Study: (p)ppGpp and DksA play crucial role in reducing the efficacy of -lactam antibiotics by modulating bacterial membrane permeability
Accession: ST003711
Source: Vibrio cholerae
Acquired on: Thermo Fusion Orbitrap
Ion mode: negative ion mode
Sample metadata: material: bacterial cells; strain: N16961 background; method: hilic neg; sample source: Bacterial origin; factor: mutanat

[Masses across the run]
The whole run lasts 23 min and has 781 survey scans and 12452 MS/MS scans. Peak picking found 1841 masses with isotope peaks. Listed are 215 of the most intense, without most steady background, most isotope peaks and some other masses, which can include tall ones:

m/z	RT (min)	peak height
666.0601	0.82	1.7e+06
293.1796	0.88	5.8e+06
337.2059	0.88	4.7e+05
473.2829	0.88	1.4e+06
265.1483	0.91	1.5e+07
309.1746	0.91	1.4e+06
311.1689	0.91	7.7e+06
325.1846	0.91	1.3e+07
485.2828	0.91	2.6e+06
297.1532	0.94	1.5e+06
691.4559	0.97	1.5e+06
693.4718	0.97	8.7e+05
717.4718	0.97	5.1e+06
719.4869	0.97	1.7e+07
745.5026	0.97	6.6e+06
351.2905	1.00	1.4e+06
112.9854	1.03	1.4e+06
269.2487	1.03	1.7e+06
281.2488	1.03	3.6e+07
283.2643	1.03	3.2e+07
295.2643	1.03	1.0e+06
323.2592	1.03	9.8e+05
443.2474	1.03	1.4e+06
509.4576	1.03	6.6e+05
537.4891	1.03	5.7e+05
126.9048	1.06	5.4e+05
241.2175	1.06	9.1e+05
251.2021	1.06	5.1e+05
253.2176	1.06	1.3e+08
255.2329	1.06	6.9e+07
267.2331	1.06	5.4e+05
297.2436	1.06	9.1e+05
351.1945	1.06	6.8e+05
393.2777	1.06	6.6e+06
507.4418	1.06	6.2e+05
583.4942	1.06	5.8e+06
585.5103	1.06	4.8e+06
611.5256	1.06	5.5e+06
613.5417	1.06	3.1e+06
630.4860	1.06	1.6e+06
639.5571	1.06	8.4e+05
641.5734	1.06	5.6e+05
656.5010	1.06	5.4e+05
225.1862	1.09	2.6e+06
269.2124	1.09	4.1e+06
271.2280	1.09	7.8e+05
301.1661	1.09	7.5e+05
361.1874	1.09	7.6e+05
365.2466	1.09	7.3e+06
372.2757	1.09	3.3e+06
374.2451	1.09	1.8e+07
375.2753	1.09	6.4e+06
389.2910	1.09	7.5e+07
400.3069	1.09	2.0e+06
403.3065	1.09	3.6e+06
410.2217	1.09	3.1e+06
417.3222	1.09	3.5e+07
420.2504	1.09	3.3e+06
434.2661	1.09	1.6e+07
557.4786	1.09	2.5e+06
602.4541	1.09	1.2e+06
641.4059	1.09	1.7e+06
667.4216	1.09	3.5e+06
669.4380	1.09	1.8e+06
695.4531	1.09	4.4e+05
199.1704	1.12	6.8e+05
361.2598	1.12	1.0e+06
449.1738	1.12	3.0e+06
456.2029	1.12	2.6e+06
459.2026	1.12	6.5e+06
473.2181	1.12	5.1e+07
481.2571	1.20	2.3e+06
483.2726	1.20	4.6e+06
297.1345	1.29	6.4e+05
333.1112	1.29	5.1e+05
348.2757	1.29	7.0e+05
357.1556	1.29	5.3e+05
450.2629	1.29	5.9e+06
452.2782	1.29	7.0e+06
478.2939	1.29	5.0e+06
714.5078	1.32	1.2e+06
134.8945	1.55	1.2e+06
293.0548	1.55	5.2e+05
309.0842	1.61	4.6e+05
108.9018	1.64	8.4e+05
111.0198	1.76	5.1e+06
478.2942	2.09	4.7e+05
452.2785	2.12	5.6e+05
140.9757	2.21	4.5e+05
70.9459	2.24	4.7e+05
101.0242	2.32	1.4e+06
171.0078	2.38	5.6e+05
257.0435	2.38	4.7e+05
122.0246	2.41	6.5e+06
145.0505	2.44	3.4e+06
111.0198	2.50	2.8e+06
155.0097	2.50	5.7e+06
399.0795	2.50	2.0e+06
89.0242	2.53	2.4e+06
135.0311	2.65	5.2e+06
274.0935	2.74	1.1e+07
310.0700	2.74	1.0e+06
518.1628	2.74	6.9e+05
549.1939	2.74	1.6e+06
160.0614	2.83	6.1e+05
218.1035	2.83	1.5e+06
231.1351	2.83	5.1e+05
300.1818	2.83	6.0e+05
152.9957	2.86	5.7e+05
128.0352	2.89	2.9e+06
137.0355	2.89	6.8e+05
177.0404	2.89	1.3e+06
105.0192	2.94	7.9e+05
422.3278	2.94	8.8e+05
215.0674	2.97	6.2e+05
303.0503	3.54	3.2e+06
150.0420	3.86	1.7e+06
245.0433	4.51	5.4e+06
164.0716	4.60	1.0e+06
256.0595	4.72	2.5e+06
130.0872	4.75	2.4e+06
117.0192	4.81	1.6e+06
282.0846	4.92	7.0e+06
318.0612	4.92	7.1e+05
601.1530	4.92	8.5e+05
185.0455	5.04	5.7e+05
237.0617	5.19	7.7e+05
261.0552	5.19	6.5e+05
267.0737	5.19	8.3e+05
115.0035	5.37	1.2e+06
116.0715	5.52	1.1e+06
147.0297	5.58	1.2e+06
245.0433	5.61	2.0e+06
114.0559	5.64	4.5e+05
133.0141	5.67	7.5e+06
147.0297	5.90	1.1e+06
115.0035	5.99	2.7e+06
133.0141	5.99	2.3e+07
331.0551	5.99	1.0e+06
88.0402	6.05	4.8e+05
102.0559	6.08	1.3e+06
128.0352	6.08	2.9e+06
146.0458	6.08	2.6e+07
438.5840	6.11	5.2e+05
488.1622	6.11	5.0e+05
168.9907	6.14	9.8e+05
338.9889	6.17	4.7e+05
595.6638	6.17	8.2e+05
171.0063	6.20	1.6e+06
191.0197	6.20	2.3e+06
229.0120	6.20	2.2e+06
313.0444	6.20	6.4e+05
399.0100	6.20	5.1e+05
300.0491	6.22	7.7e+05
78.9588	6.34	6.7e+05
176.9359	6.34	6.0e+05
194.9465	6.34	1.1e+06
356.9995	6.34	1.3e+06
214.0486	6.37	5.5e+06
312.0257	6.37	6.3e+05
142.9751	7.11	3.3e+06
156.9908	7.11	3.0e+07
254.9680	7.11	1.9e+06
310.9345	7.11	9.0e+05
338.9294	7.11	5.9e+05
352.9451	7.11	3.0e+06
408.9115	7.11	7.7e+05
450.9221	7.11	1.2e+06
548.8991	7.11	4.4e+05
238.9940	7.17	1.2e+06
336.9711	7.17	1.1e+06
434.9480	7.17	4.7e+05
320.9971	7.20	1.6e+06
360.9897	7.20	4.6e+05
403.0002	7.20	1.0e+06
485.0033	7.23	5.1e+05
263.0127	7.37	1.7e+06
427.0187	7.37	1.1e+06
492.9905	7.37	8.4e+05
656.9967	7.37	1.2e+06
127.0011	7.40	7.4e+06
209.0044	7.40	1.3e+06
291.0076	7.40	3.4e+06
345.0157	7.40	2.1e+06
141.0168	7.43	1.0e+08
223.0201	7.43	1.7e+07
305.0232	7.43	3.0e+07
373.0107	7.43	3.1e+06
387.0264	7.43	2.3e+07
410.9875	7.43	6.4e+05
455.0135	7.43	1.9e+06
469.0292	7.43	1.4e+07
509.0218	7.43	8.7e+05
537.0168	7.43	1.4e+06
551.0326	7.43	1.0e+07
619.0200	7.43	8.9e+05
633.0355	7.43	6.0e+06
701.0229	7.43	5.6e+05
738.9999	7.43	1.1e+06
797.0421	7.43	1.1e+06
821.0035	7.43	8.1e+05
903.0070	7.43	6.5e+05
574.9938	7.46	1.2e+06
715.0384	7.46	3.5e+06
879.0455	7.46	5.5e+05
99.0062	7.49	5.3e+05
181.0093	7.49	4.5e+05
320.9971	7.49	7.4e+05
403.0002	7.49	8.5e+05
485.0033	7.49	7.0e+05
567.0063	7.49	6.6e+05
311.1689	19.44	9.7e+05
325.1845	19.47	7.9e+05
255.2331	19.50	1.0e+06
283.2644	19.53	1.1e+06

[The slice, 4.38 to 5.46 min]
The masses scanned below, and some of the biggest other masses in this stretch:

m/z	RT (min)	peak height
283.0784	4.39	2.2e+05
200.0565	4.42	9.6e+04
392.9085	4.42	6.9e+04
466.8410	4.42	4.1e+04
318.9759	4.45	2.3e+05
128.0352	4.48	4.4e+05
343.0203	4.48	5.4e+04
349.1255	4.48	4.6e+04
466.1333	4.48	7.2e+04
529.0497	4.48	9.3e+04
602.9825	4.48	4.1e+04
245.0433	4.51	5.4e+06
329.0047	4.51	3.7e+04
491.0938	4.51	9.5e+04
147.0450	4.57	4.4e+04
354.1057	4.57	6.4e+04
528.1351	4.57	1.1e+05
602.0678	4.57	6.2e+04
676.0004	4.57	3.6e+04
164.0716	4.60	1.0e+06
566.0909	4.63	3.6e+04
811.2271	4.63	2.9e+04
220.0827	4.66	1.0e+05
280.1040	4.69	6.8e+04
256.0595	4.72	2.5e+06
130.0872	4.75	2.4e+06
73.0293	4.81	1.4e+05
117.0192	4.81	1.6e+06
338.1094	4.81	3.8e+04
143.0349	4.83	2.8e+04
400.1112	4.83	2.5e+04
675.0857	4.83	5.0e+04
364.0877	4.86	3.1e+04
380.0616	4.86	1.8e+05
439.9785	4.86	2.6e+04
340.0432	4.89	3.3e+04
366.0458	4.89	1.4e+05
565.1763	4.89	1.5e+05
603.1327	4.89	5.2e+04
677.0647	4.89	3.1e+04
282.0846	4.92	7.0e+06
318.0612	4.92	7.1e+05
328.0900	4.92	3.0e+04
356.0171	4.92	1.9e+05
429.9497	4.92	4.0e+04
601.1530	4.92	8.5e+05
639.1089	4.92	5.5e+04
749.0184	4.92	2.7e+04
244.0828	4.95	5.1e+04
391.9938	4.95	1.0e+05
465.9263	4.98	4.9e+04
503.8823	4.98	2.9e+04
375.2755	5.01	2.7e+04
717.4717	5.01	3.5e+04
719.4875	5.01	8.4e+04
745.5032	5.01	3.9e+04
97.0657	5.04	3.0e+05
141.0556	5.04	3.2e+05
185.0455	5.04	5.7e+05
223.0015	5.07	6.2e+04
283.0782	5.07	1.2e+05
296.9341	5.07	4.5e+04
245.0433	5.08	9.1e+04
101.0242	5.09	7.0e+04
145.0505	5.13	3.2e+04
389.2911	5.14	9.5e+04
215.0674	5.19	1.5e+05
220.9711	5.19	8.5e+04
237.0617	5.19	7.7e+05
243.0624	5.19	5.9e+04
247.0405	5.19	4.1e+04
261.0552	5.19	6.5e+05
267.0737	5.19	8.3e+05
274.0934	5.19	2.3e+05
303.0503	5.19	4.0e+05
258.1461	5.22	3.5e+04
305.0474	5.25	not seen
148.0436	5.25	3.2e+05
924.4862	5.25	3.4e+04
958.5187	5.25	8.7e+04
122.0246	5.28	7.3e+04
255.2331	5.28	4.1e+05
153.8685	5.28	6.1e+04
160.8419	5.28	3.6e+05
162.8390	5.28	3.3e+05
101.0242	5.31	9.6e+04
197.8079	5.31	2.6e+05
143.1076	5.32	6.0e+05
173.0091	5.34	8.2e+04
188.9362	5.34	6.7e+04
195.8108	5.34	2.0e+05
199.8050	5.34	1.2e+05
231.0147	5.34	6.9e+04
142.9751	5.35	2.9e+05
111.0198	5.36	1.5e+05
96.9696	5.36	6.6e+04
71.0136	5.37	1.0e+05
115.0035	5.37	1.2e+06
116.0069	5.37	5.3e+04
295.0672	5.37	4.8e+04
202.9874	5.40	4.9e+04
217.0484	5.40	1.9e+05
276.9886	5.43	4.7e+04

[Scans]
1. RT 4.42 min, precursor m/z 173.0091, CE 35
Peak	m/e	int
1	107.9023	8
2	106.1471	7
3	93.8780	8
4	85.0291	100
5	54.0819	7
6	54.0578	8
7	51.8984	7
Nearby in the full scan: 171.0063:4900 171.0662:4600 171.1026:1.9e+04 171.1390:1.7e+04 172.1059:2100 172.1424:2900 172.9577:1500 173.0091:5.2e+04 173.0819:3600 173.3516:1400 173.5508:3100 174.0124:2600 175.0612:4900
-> Ion formula C6H5O6-; adduct and structure open. Class: Carboxylic acids and derivatives.
Peaks: m/z 85.0291 C4H5O2- loss of C2O4

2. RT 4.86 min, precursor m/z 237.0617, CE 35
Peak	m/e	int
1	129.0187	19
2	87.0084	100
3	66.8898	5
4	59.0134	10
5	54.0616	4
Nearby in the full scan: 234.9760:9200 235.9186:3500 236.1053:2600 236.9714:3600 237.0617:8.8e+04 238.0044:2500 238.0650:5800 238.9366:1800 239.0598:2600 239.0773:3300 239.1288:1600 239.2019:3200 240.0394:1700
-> Ion formula C8H13O8-; adduct and structure open.
Structure candidates for C8H14O8 [M-H]-, most likely first: 0.31 3-Deoxy-manno-oct-2-ulosonic acid, O=C(O)C1(O)CC(O)C(O)C(C(O)CO)O1; 0.25 O=C(O)C(=O)CC(O)C(O)C(O)C(O)CO; 0.44 other
Peaks: m/z 59.0134 C2H3O2-; m/z 87.0084 C3H3O3-; m/z 129.0187 C5H5O4-

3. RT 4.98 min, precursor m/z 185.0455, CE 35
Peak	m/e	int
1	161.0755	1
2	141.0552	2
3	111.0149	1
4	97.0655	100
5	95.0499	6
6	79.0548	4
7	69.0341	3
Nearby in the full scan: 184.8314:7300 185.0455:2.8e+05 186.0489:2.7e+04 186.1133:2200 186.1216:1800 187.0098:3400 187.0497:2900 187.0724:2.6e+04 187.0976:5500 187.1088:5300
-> Ion C8H9O5-, likely [M-H]- of C8H10O5; structure open.
Structure candidates for C8H10O5 [M-H]-, most likely first: 0.10 3-(2-hydroxy-4-methyl-5-oxo-2H-furan-3-yl)propanoic acid, CC1=C(CCC(=O)O)C(O)OC1=O; 0.90 other
Peaks: m/z 95.0499 C6H7O- loss of C2H2O4; m/z 97.0655 C6H9O- loss of C2O4

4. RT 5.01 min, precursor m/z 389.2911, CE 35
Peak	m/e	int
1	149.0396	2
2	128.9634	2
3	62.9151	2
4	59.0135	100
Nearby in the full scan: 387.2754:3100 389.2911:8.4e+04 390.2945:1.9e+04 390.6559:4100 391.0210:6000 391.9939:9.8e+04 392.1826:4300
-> Ion formula C21H41O6-; adduct and structure open.
Peaks: m/z 59.0135 C2H3O2-

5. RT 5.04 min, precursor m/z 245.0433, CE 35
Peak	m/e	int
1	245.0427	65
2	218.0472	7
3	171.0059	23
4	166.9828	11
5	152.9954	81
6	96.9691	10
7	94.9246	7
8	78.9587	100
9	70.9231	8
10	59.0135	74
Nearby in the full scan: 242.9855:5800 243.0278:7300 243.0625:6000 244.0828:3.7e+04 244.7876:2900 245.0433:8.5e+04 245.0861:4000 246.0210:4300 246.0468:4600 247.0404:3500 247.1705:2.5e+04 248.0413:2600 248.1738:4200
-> Ion formula C6H14O8P-; adduct and structure open. Class: Organic phosphoric acids and derivatives.
Peaks: m/z 59.0135 C2H3O2-; m/z 78.9587 O3P-; m/z 96.9691 H2O4P-; m/z 152.9954 C3H6O5P- loss of C3H8O3; m/z 171.0059 C3H8O6P- loss of C3H6O2; m/z 245.0427 C6H14O8P- precursor

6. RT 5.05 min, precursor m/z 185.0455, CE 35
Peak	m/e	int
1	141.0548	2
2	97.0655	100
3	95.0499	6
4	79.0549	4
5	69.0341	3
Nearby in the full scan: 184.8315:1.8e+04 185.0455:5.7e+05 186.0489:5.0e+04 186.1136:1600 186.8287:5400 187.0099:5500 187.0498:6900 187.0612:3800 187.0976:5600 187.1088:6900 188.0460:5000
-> Ion C8H9O5-, likely [M-H]- of C8H10O5; structure open.
Structure candidates for C8H10O5 [M-H]-, most likely first: 0.10 3-(2-hydroxy-4-methyl-5-oxo-2H-furan-3-yl)propanoic acid, CC1=C(CCC(=O)O)C(O)OC1=O; 0.90 other
Peaks: m/z 95.0499 C6H7O- loss of C2H2O4; m/z 97.0655 C6H9O- loss of C2O4

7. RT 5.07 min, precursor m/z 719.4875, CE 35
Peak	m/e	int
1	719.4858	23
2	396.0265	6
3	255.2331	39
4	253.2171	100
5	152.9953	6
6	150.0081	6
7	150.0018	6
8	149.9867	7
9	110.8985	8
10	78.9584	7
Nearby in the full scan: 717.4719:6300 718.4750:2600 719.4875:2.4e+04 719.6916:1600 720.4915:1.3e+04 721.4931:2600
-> Level 3: PG 16:0_16:1 | C38H73O10P | [M-H]-.
Peaks: m/z 78.9584 O3P-; m/z 152.9953 C3H6O5P-; m/z 253.2171 C16H29O2-; m/z 255.2331 C16H31O2-; m/z 719.4858 C38H72O10P- precursor

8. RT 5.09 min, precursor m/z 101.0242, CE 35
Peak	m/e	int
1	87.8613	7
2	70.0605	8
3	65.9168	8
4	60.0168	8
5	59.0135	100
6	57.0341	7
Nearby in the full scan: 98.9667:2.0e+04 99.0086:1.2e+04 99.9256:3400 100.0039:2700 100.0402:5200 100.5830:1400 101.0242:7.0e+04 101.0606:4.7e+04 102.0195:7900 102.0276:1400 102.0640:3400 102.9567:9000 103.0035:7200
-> Ion formula C4H5O3-; adduct and structure open.
Peaks: m/z 57.0341 C3H5O- loss of CO2; m/z 59.0135 C2H3O2- loss of C2H2O

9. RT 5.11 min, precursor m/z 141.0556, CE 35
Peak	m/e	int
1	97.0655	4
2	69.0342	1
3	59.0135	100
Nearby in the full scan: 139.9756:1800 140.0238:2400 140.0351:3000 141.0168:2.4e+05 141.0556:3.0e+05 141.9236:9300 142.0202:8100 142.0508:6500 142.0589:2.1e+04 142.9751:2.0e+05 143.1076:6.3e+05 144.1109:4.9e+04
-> Ion C7H9O3-, likely [M-H]- of C7H10O3; structure open.
Peaks: m/z 59.0135 C2H3O2- loss of C5H6O; m/z 97.0655 C6H9O- loss of CO2

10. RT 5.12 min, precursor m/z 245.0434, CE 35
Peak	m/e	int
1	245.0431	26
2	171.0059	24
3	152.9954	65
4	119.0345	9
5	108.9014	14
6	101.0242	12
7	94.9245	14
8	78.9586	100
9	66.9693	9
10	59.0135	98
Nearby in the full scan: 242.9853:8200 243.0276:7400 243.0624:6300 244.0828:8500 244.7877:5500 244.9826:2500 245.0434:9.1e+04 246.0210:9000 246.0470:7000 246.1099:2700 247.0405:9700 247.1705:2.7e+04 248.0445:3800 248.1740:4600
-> Ion formula C6H14O8P-; adduct and structure open.
Peaks: m/z 59.0135 C2H3O2-; m/z 78.9586 O3P-; m/z 101.0242 C4H5O3-; m/z 119.0345 C4H7O4-; m/z 152.9954 C3H6O5P- loss of C3H8O3; m/z 171.0059 C3H8O6P- loss of C3H6O2; m/z 245.0431 C6H14O8P- precursor

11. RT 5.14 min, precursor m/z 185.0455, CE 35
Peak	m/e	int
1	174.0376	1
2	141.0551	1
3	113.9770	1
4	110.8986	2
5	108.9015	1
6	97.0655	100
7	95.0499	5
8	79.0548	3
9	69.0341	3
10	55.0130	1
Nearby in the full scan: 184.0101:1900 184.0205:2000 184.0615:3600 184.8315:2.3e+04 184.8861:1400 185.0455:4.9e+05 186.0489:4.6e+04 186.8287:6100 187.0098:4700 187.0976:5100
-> Ion C8H9O5-, likely [M-H]- of C8H10O5; structure open.
Structure candidates for C8H10O5 [M-H]-, most likely first: 0.10 3-(2-hydroxy-4-methyl-5-oxo-2H-furan-3-yl)propanoic acid, CC1=C(CCC(=O)O)C(O)OC1=O; 0.90 other
Peaks: m/z 95.0499 C6H7O- loss of C2H2O4; m/z 97.0655 C6H9O- loss of C2O4

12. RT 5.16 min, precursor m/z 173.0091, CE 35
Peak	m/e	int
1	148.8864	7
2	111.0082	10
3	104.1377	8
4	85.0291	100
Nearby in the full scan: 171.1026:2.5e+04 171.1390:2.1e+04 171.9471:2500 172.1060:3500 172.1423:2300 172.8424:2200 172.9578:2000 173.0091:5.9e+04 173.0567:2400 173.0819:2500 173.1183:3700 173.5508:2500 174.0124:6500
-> Ion formula C6H5O6-; adduct and structure open. Class: Carboxylic acids and derivatives.
Peaks: m/z 85.0291 C4H5O2- loss of C2O4; m/z 111.0082 C5H3O3- loss of CH2O3

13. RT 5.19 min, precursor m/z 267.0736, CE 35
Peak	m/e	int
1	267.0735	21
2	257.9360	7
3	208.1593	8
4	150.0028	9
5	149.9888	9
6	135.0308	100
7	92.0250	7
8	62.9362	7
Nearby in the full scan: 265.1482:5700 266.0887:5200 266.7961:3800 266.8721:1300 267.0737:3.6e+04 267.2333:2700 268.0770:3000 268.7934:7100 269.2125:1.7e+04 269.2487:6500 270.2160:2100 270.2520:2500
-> Ion C10H11N4O5-, likely [M-H]- of C10H12N4O5; structure open.
Structure candidates for C10H12N4O5 [M-H]-, most likely first: 0.29 Allopurinol riboside, OCC1OC(n2ncc3c(O)ncnc32)C(O)C1O; 0.15 Inosine, O=c1nc[nH]c2c1ncn2C1OC(CO)C(O)C1O; 0.07 O=c1ncn(C2OC(CO)C(O)C2O)c2nc[nH]c12; 0.49 other
Peaks: m/z 92.0250 C4H2N3-; m/z 135.0308 C5H3N4O-; m/z 267.0735 C10H11N4O5- precursor

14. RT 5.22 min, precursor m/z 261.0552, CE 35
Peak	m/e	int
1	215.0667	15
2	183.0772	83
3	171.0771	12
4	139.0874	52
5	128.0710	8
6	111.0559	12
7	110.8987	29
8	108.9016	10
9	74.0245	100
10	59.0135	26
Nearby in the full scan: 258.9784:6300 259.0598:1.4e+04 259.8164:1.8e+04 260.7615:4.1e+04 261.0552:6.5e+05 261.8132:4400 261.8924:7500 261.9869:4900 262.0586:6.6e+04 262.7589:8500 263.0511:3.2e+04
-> Ion C9H13N2O5S-, likely [M-H]- of C9H14N2O5S; structure open. Class: Carboxylic acids and derivatives.
Structure candidates for C9H14N2O5S [M-H]-, most likely first: 0.14 O=C(O)CNC(=O)C1CCSCC(C(=O)O)N1 (in silico); 0.03 2-(1,3-thiazolidine-4-carbonylamino)pentanedioic acid, O=C(O)CCC(NC(=O)C1CSCN1)C(=O)O; 0.83 other
Peaks: m/z 59.0135 C2H3O2-; m/z 74.0245 C2H4NO2-; m/z 111.0559 C5H7N2O-; m/z 128.0710 C6H10NO2-; m/z 139.0874 C7H11N2O-; m/z 171.0771 C7H11N2O3- loss of C2H2O2S; m/z 183.0772 C8H11N2O3- loss of CH2O2S; m/z 215.0667 C8H11N2O5- loss of CH2S

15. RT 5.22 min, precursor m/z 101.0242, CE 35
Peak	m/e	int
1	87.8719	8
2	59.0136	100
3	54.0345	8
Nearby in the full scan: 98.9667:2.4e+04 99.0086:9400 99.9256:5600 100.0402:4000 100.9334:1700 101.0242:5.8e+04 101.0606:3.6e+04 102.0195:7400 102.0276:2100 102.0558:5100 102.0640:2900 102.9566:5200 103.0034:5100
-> Ion formula C4H5O3-; adduct and structure open.
Peaks: m/z 59.0136 C2H3O2- loss of C2H2O

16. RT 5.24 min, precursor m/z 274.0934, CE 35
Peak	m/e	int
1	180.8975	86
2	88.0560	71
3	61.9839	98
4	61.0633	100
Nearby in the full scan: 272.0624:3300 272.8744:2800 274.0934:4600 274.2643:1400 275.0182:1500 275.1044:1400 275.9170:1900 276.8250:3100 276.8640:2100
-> Tentative composition C11H16NO7-. This scan alone may not settle the call. Much of the strong signal is not assigned to this ion.

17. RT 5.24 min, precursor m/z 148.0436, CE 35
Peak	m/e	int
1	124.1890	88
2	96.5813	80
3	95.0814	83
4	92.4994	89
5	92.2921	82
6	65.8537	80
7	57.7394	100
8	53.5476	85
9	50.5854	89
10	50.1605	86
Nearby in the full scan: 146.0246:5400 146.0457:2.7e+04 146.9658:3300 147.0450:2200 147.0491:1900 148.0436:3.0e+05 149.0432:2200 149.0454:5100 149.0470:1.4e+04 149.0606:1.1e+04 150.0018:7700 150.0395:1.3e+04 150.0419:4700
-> Tentative composition C5H10NO2S-. This scan alone may not settle the call. Much of the strong signal is not assigned to this ion.

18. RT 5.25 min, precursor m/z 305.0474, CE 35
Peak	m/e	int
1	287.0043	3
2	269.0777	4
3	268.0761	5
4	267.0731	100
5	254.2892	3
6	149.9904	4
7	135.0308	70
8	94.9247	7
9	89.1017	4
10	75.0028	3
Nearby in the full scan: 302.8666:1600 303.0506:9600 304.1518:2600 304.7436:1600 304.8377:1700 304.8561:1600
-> Tentative composition C10H12ClN4O5-. The selected precursor is its M+2 isotope peak.

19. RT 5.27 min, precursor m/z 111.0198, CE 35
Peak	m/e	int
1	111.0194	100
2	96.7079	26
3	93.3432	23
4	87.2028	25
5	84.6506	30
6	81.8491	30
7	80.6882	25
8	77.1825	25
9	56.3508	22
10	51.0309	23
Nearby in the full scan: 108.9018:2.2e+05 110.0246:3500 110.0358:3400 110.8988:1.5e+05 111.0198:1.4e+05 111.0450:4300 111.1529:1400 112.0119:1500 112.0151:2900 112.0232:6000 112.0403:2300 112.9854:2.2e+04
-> Tentative composition C4H3N2O2-. This scan alone may not settle the call. Much of the strong signal is not assigned to this ion. The spectrum may be mixed.

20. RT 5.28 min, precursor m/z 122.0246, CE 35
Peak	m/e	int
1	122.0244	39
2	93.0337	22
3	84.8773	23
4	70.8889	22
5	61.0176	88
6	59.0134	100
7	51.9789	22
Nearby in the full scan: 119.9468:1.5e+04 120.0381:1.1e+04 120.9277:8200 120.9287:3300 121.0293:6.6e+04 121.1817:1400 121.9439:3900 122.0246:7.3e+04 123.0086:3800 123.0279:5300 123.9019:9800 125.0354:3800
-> Tentative composition C6H4NO2-. This scan alone may not settle the call.

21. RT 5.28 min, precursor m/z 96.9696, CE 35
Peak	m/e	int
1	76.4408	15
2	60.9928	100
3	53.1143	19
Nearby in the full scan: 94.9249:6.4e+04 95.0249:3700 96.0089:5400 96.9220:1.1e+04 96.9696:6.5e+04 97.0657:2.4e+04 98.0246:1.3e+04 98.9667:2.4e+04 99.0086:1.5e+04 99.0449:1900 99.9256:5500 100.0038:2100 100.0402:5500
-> Ion CH2ClO3-, likely [M-H]- of CH3ClO3; structure open. This scan alone may not settle the call.
Structure candidates, most likely first: 0.28 chloromethanetriol, OC(O)(O)Cl as [M-H]-; 0.14 Carbonic acid, O=C(O)O as [M+Cl]-; 0.58 other
Peaks: m/z 60.9928 CHO3- loss of HCl

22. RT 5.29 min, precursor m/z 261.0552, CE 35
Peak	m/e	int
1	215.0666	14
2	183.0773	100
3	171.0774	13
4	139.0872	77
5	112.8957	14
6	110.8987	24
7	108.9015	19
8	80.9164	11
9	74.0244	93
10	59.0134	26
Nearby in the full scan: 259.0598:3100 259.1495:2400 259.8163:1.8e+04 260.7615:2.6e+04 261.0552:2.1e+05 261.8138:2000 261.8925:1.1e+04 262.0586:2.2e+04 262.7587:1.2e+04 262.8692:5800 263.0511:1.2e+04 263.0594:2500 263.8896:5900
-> Ion C9H13N2O5S-, likely [M-H]- of C9H14N2O5S; structure open. Class: Carboxylic acids and derivatives.
Structure candidates for C9H14N2O5S [M-H]-, most likely first: 0.13 O=C(O)CNC(=O)C1CCSCC(C(=O)O)N1 (in silico); 0.04 O=C(O)C(CS)NC(=O)C1CCCN1C(=O)O (in silico); 0.83 other
Peaks: m/z 59.0134 C2H3O2-; m/z 74.0244 C2H4NO2-; m/z 139.0872 C7H11N2O-; m/z 171.0774 C7H11N2O3- loss of C2H2O2S; m/z 183.0773 C8H11N2O3- loss of CH2O2S; m/z 215.0666 C8H11N2O5- loss of CH2S

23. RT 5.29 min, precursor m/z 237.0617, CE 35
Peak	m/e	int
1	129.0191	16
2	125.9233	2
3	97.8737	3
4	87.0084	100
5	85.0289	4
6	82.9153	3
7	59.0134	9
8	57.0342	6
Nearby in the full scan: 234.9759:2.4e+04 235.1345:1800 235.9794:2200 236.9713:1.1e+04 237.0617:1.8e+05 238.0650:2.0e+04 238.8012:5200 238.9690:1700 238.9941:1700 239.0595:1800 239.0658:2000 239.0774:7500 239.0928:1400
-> Ion formula C8H13O8-; adduct and structure open.
Peaks: m/z 57.0342 C3H5O-; m/z 59.0134 C2H3O2-; m/z 85.0289 C4H5O2-; m/z 87.0084 C3H3O3-; m/z 129.0191 C5H5O4-

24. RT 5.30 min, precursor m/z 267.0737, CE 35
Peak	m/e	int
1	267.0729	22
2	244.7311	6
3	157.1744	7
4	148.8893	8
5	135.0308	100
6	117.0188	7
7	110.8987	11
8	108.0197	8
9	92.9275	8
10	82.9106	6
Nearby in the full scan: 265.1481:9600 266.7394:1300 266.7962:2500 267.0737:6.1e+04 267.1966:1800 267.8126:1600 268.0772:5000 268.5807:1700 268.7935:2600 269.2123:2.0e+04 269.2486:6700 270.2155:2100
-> [M-H]- of C10H12N4O5; a weak lead is Inosine, O=c1nc[nH]c2c1ncn2C1OC(CO)C(O)C1O or something close to it.
Structure candidates for C10H12N4O5 [M-H]-, most likely first: 0.47 Inosine, O=c1nc[nH]c2c1ncn2C1OC(CO)C(O)C1O; 0.06 Allopurinol riboside, OCC1OC(n2ncc3c(O)ncnc32)C(O)C1O; 0.05 O=c1ncn(C2OC(CO)C(O)C2O)c2nc[nH]c12; 0.42 other
Peaks: m/z 108.0197 C4H2N3O-; m/z 117.0188 C4H5O4-; m/z 135.0308 C5H3N4O-; m/z 267.0729 C10H11N4O5- precursor

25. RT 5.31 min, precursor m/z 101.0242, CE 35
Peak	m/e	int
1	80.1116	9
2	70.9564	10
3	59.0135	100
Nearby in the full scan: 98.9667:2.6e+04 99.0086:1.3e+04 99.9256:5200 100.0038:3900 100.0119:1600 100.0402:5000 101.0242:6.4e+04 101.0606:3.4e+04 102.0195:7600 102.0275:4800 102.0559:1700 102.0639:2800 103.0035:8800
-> Ion formula C4H5O3-; adduct and structure open. May be an in-source fragment.
Peaks: m/z 59.0135 C2H3O2- loss of C2H2O

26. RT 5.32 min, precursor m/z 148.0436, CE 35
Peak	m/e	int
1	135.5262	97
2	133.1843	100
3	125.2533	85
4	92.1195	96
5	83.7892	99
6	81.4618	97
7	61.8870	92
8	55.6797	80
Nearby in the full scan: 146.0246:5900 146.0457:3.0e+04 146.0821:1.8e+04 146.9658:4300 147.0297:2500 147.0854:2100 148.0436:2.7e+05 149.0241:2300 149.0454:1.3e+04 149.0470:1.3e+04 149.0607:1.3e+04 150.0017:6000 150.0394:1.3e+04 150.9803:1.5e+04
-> Tentative composition C5H10NO2S-. This scan alone may not settle the call. Much of the strong signal is not assigned to this ion.

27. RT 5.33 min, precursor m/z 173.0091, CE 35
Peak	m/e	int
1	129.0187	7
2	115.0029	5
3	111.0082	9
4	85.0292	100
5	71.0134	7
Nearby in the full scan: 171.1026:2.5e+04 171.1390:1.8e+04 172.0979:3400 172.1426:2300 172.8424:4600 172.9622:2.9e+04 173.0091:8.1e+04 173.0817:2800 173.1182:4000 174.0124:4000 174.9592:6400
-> Ion formula C6H5O6-; adduct and structure open. Class: Carboxylic acids and derivatives.
Peaks: m/z 71.0134 C3H3O2-; m/z 85.0292 C4H5O2- loss of C2O4; m/z 111.0082 C5H3O3- loss of CH2O3; m/z 115.0029 C4H3O4- loss of C2H2O2; m/z 129.0187 C5H5O4- loss of CO2

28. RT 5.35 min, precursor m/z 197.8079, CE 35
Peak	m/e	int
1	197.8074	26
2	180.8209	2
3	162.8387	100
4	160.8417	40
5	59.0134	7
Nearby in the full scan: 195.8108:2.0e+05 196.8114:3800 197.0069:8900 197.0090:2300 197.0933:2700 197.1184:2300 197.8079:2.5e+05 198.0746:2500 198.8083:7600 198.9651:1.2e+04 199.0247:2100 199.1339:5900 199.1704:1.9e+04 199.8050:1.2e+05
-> Reads as inorganic or metal-containing ion.

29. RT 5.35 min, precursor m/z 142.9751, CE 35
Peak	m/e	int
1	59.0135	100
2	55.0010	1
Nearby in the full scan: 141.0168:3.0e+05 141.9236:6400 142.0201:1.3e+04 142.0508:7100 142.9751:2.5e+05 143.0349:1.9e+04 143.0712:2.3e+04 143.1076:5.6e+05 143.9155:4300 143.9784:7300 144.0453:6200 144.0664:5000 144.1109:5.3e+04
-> Ion formula C2H4ClO5-; adduct and structure open. This ion alone may not settle the call.

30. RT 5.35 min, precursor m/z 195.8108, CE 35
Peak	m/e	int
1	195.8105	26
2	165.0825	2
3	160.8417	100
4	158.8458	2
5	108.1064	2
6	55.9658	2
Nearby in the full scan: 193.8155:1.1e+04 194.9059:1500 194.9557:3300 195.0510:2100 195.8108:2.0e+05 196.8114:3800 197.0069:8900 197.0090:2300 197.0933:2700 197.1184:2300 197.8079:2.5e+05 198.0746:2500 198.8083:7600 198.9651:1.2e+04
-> Reads as inorganic or metal-containing ion.

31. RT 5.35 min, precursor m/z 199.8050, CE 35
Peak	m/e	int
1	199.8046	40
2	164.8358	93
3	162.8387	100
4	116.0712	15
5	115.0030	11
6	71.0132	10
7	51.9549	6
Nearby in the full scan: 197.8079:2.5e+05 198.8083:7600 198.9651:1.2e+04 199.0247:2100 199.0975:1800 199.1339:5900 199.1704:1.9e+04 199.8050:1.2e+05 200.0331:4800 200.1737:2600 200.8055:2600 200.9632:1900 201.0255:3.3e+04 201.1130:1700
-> Reads as inorganic or metal-containing ion.

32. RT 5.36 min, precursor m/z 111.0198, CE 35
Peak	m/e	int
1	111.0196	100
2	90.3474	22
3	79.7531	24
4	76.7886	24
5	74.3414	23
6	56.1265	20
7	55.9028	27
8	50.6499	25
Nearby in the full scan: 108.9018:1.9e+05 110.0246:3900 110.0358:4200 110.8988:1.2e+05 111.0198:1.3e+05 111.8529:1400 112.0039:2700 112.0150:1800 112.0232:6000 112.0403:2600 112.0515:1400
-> Tentative composition C4H3N2O2-. This scan alone may not settle the call. Much of the strong signal is not assigned to this ion. The spectrum may be mixed.

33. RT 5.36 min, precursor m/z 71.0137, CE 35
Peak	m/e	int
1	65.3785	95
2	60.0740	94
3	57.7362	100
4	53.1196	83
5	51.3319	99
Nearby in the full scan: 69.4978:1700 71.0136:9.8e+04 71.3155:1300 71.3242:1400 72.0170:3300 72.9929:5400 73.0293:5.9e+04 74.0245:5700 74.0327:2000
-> Ion formula C3H3O2-; adduct and structure open. May be an in-source fragment. Much of the strong signal is not assigned to this ion.

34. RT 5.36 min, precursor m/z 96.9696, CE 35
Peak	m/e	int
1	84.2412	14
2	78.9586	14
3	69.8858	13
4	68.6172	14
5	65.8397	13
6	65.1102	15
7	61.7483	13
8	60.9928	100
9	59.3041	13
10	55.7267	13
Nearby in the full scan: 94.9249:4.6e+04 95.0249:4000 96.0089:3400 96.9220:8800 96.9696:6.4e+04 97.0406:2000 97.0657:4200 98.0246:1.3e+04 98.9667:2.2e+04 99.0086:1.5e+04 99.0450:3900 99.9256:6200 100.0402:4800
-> Ion CH2ClO3-, likely [M-H]- of CH3ClO3; structure open.
Structure candidates, most likely first: 0.34 chloromethanetriol, OC(O)(O)Cl as [M-H]-; 0.17 Carbonic acid, O=C(O)O as [M+Cl]-; 0.49 other
Peaks: m/z 60.9928 CHO3- loss of HCl; m/z 78.9586 CClO2- loss of H2O

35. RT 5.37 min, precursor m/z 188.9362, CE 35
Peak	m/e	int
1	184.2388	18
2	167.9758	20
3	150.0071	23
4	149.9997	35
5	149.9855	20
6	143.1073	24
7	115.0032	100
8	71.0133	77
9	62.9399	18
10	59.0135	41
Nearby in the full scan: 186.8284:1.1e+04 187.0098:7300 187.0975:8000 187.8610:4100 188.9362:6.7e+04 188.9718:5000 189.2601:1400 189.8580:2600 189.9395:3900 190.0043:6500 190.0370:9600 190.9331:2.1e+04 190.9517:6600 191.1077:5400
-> Unknown.

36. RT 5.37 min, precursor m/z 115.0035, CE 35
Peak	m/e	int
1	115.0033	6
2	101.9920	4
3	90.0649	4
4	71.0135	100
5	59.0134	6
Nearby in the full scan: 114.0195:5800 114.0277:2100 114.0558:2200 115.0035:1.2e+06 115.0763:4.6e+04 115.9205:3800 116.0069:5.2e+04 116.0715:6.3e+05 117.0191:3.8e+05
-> Ion C4H3O4-, likely [M-H]- of C4H4O4; structure open.
Structure candidates for C4H4O4 [M-H]-, most likely first: 0.16 Fumaric acid, O=C(O)C=CC(=O)O; 0.08 2-oxooxetane-3-carboxylic acid, O=C(O)C1COC1=O; 0.06 2-methyl-3-oxooxirane-2-carboxylic acid, CC1(C(=O)O)OC1=O; 0.70 other
Peaks: m/z 59.0134 C2H3O2- loss of C2O2; m/z 71.0135 C3H3O2- loss of CO2; m/z 115.0033 C4H3O4- precursor

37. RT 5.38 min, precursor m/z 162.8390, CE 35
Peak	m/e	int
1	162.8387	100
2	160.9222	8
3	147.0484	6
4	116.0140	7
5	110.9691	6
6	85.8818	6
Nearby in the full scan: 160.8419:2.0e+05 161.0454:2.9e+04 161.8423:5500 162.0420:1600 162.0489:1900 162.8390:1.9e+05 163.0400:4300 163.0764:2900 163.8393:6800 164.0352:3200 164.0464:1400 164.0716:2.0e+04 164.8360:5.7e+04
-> Reads as inorganic or metal-containing ion.

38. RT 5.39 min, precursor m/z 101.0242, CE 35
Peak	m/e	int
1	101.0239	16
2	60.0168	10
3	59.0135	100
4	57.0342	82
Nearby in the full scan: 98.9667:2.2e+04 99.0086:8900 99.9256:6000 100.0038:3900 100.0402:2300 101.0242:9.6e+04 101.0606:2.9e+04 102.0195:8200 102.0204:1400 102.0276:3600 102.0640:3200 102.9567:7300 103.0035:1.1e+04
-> Ion formula C4H5O3-; adduct and structure open. May be an in-source fragment.
Peaks: m/z 57.0342 C3H5O- loss of CO2; m/z 59.0135 C2H3O2- loss of C2H2O; m/z 101.0239 C4H5O3- precursor

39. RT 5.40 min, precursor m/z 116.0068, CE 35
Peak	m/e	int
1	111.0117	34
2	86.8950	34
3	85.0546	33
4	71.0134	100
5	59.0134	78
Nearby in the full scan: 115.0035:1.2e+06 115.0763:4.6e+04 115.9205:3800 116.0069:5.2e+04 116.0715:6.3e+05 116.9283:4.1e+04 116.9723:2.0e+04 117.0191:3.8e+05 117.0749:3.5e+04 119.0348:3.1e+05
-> Tentative composition C4H3O4-. The selected precursor is its M+1 isotope peak. The spectrum may be mixed.

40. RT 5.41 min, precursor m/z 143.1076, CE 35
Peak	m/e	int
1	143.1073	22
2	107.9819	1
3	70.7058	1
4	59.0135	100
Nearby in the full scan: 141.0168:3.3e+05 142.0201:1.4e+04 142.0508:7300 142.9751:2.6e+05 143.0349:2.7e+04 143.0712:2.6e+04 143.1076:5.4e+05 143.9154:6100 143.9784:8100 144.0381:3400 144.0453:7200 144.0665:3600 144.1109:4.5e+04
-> Ion C8H15O2-, likely [M-H]- of C8H16O2; structure open. This scan alone may not settle the call.
Structure candidates for C8H16O2 [M-H]-, most likely first: 0.22 Hexyl acetate, CCCCCCOC(C)=O; 0.78 other
Peaks: m/z 59.0135 C2H3O2- loss of C6H12; m/z 143.1073 C8H15O2- precursor

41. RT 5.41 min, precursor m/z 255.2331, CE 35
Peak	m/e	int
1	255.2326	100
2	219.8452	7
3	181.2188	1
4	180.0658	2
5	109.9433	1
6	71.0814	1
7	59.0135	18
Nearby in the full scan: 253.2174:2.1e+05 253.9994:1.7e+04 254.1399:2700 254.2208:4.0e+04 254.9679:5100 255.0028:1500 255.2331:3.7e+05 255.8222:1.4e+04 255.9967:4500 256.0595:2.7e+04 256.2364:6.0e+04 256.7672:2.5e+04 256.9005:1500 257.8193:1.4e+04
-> Ion formula C16H31O2-; adduct and structure open.
Structure candidates for C16H32O2 [M-H]-, most likely first: 0.08 tetradecan-2-yl acetate, CCCCCCCCCCCCC(C)OC(C)=O; 0.05 Tetradecyl acetate, CCCCCCCCCCCCCCOC(C)=O; 0.04 tetradecan-6-yl acetate, CCCCCCCCC(CCCCC)OC(C)=O; 0.04 tetradecan-7-yl acetate, CCCCCCCC(CCCCCC)OC(C)=O; 0.79 other
Peaks: m/z 59.0135 C2H3O2-; m/z 255.2326 C16H31O2- precursor

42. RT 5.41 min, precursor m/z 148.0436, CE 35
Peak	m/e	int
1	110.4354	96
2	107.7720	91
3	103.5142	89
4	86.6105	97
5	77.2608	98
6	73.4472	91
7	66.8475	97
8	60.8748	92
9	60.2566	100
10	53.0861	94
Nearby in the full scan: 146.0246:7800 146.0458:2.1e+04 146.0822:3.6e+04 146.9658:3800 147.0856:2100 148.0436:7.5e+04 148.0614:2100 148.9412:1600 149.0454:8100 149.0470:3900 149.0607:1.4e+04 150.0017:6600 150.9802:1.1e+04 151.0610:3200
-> Tentative composition C5H10NO2S-. This scan alone may not settle the call. Much of the strong signal is not assigned to this ion.

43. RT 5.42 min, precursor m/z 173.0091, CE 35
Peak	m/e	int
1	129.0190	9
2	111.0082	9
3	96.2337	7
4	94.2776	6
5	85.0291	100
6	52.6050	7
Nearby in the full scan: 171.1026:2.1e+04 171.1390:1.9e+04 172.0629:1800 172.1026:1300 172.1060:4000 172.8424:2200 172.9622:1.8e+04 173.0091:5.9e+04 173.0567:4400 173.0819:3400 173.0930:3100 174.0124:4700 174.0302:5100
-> Ion formula C6H5O6-; adduct and structure open.
Peaks: m/z 85.0291 C4H5O2- loss of C2O4; m/z 111.0082 C5H3O3- loss of CH2O3; m/z 129.0190 C5H5O4- loss of CO2

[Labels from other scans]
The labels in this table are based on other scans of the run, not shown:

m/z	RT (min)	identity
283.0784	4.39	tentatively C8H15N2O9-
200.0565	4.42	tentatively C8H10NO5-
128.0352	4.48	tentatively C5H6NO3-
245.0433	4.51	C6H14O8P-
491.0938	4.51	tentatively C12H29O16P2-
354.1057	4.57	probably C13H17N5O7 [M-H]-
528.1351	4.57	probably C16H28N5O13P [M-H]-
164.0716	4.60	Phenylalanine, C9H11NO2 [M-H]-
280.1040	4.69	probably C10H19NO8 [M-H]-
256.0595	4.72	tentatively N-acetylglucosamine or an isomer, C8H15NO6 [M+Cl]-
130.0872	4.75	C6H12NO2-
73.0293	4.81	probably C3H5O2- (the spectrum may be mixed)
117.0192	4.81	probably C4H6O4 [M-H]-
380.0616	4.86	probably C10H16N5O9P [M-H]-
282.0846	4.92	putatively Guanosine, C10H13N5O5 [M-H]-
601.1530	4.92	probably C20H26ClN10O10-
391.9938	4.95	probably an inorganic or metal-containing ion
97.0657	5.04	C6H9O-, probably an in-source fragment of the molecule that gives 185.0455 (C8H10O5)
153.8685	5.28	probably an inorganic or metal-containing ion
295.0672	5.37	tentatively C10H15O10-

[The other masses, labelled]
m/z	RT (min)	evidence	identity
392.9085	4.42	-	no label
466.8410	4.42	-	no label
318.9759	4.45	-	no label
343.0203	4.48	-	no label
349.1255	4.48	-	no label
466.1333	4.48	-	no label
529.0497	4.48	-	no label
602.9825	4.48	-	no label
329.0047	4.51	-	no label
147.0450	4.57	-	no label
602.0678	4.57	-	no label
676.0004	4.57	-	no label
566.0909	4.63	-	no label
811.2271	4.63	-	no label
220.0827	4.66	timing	probably [M-H]- of the molecule that gives 256.0595 (tentatively N-acetylglucosamine or an isomer)
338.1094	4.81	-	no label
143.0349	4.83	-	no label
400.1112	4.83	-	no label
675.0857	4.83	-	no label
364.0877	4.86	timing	probably [M-H+CH3COONa]- of the molecule that gives 282.0846 (putatively Guanosine)
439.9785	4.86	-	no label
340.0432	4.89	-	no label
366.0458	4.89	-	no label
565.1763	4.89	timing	probably [2M-H]- of the molecule that gives 282.0846 (putatively Guanosine)
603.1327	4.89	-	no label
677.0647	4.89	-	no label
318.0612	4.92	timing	probably [M+Cl]- of the molecule that gives 282.0846 (putatively Guanosine)
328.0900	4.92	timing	probably [M+HCOO]- of the molecule that gives 282.0846 (putatively Guanosine)
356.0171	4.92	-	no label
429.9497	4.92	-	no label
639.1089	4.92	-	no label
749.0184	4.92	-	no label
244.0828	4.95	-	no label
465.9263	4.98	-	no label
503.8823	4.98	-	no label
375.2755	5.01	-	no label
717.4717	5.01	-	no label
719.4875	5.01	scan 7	PG 16:0_16:1 or its isomer BMP, C38H73O10P [M-H]-
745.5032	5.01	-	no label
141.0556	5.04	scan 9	probably C7H10O3 [M-H]-
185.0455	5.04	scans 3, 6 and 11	probably C8H10O5 [M-H]-
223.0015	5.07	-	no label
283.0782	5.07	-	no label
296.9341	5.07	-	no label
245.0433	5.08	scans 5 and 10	C6H14O8P-
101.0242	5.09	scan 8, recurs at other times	C4H5O3- (perhaps background, or a peak's tail)
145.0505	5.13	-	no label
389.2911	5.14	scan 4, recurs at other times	C21H41O6- (perhaps background, or a peak's tail)
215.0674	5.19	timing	probably an in-source fragment of the molecule that gives 261.0552 (C9H14N2O5S)
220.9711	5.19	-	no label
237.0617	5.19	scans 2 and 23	C8H13O8-
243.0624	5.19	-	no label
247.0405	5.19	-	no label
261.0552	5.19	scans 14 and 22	probably C9H14N2O5S [M-H]-
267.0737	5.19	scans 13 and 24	tentatively Inosine or an isomer, C10H12N4O5 [M-H]-
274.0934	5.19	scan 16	tentatively C11H16NO7- (the spectrum may be mixed)
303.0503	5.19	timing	probably [M+Cl]- of the molecule that gives 267.0737 (tentatively Inosine or an isomer)
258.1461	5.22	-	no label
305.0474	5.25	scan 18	perhaps an isotope peak of C10H12ClN4O5- (not in the survey scan, so doubtful)
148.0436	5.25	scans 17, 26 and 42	tentatively C5H10NO2S- (the spectrum may be mixed)
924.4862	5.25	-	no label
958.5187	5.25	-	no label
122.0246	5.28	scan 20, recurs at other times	tentatively C6H4NO2- (perhaps background, or a peak's tail)
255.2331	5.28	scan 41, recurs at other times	C16H31O2- (perhaps background, or a peak's tail)
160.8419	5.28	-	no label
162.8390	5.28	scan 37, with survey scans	probably an isotope peak of 160.8419
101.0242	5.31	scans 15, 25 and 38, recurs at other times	C4H5O3- (perhaps background, or a peak's tail)
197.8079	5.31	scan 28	probably an inorganic or metal-containing ion
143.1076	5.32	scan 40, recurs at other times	probably C8H16O2 [M-H]- (perhaps background, or a peak's tail)
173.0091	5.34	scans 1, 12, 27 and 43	C6H5O6-
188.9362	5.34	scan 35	no label
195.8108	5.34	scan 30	probably an inorganic or metal-containing ion
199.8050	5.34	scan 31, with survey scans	probably an isotope peak of 197.8079
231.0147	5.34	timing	probably [2M-H]- of the molecule that gives 115.0035 (C4H4O4)
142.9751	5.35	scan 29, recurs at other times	probably C2H4ClO5- (perhaps background, or a peak's tail)
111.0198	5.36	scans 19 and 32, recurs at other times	tentatively C4H3N2O2- (the spectrum may be mixed) (perhaps background, or a peak's tail)
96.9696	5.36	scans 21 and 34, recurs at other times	probably CH3ClO3 [M-H]- (perhaps background, or a peak's tail)
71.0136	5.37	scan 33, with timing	C3H3O2-, probably an in-source fragment of the molecule that gives 115.0035 (C4H4O4)
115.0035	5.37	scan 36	probably C4H4O4 [M-H]-
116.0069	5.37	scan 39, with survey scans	probably an isotope peak of 115.0035
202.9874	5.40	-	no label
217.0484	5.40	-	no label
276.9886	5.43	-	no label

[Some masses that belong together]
- At 4.72 min, 2 masses probably come from one molecule, tentatively N-acetylglucosamine or an isomer (C8H15NO6): 256.0595 [M+Cl]- and 220.0827 [M-H]-.
- At 4.92 min, 5 masses probably come from one molecule, putatively Guanosine (C10H13N5O5): 282.0846 [M-H]-, 328.0900 [M+HCOO]-, 318.0612 [M+Cl]-, 364.0877 [M-H+CH3COONa]- and 565.1763 [2M-H]-.
- At 5.04 min, 2 masses probably come from one molecule, C8H10O5: 185.0455 [M-H]- and 97.0657 fragment.
- At 5.19 min, 2 masses probably come from one molecule, tentatively Inosine or an isomer (C10H12N4O5): 267.0737 [M-H]- and 303.0503 [M+Cl]-.
- At 5.19 min, 2 masses probably come from one molecule, C9H14N2O5S: 261.0552 [M-H]- and 215.0674 fragment.
- At 5.37 min, 3 masses probably come from one molecule, C4H4O4: 115.0035 [M-H]-, 231.0147 [2M-H]- and 71.0136 fragment.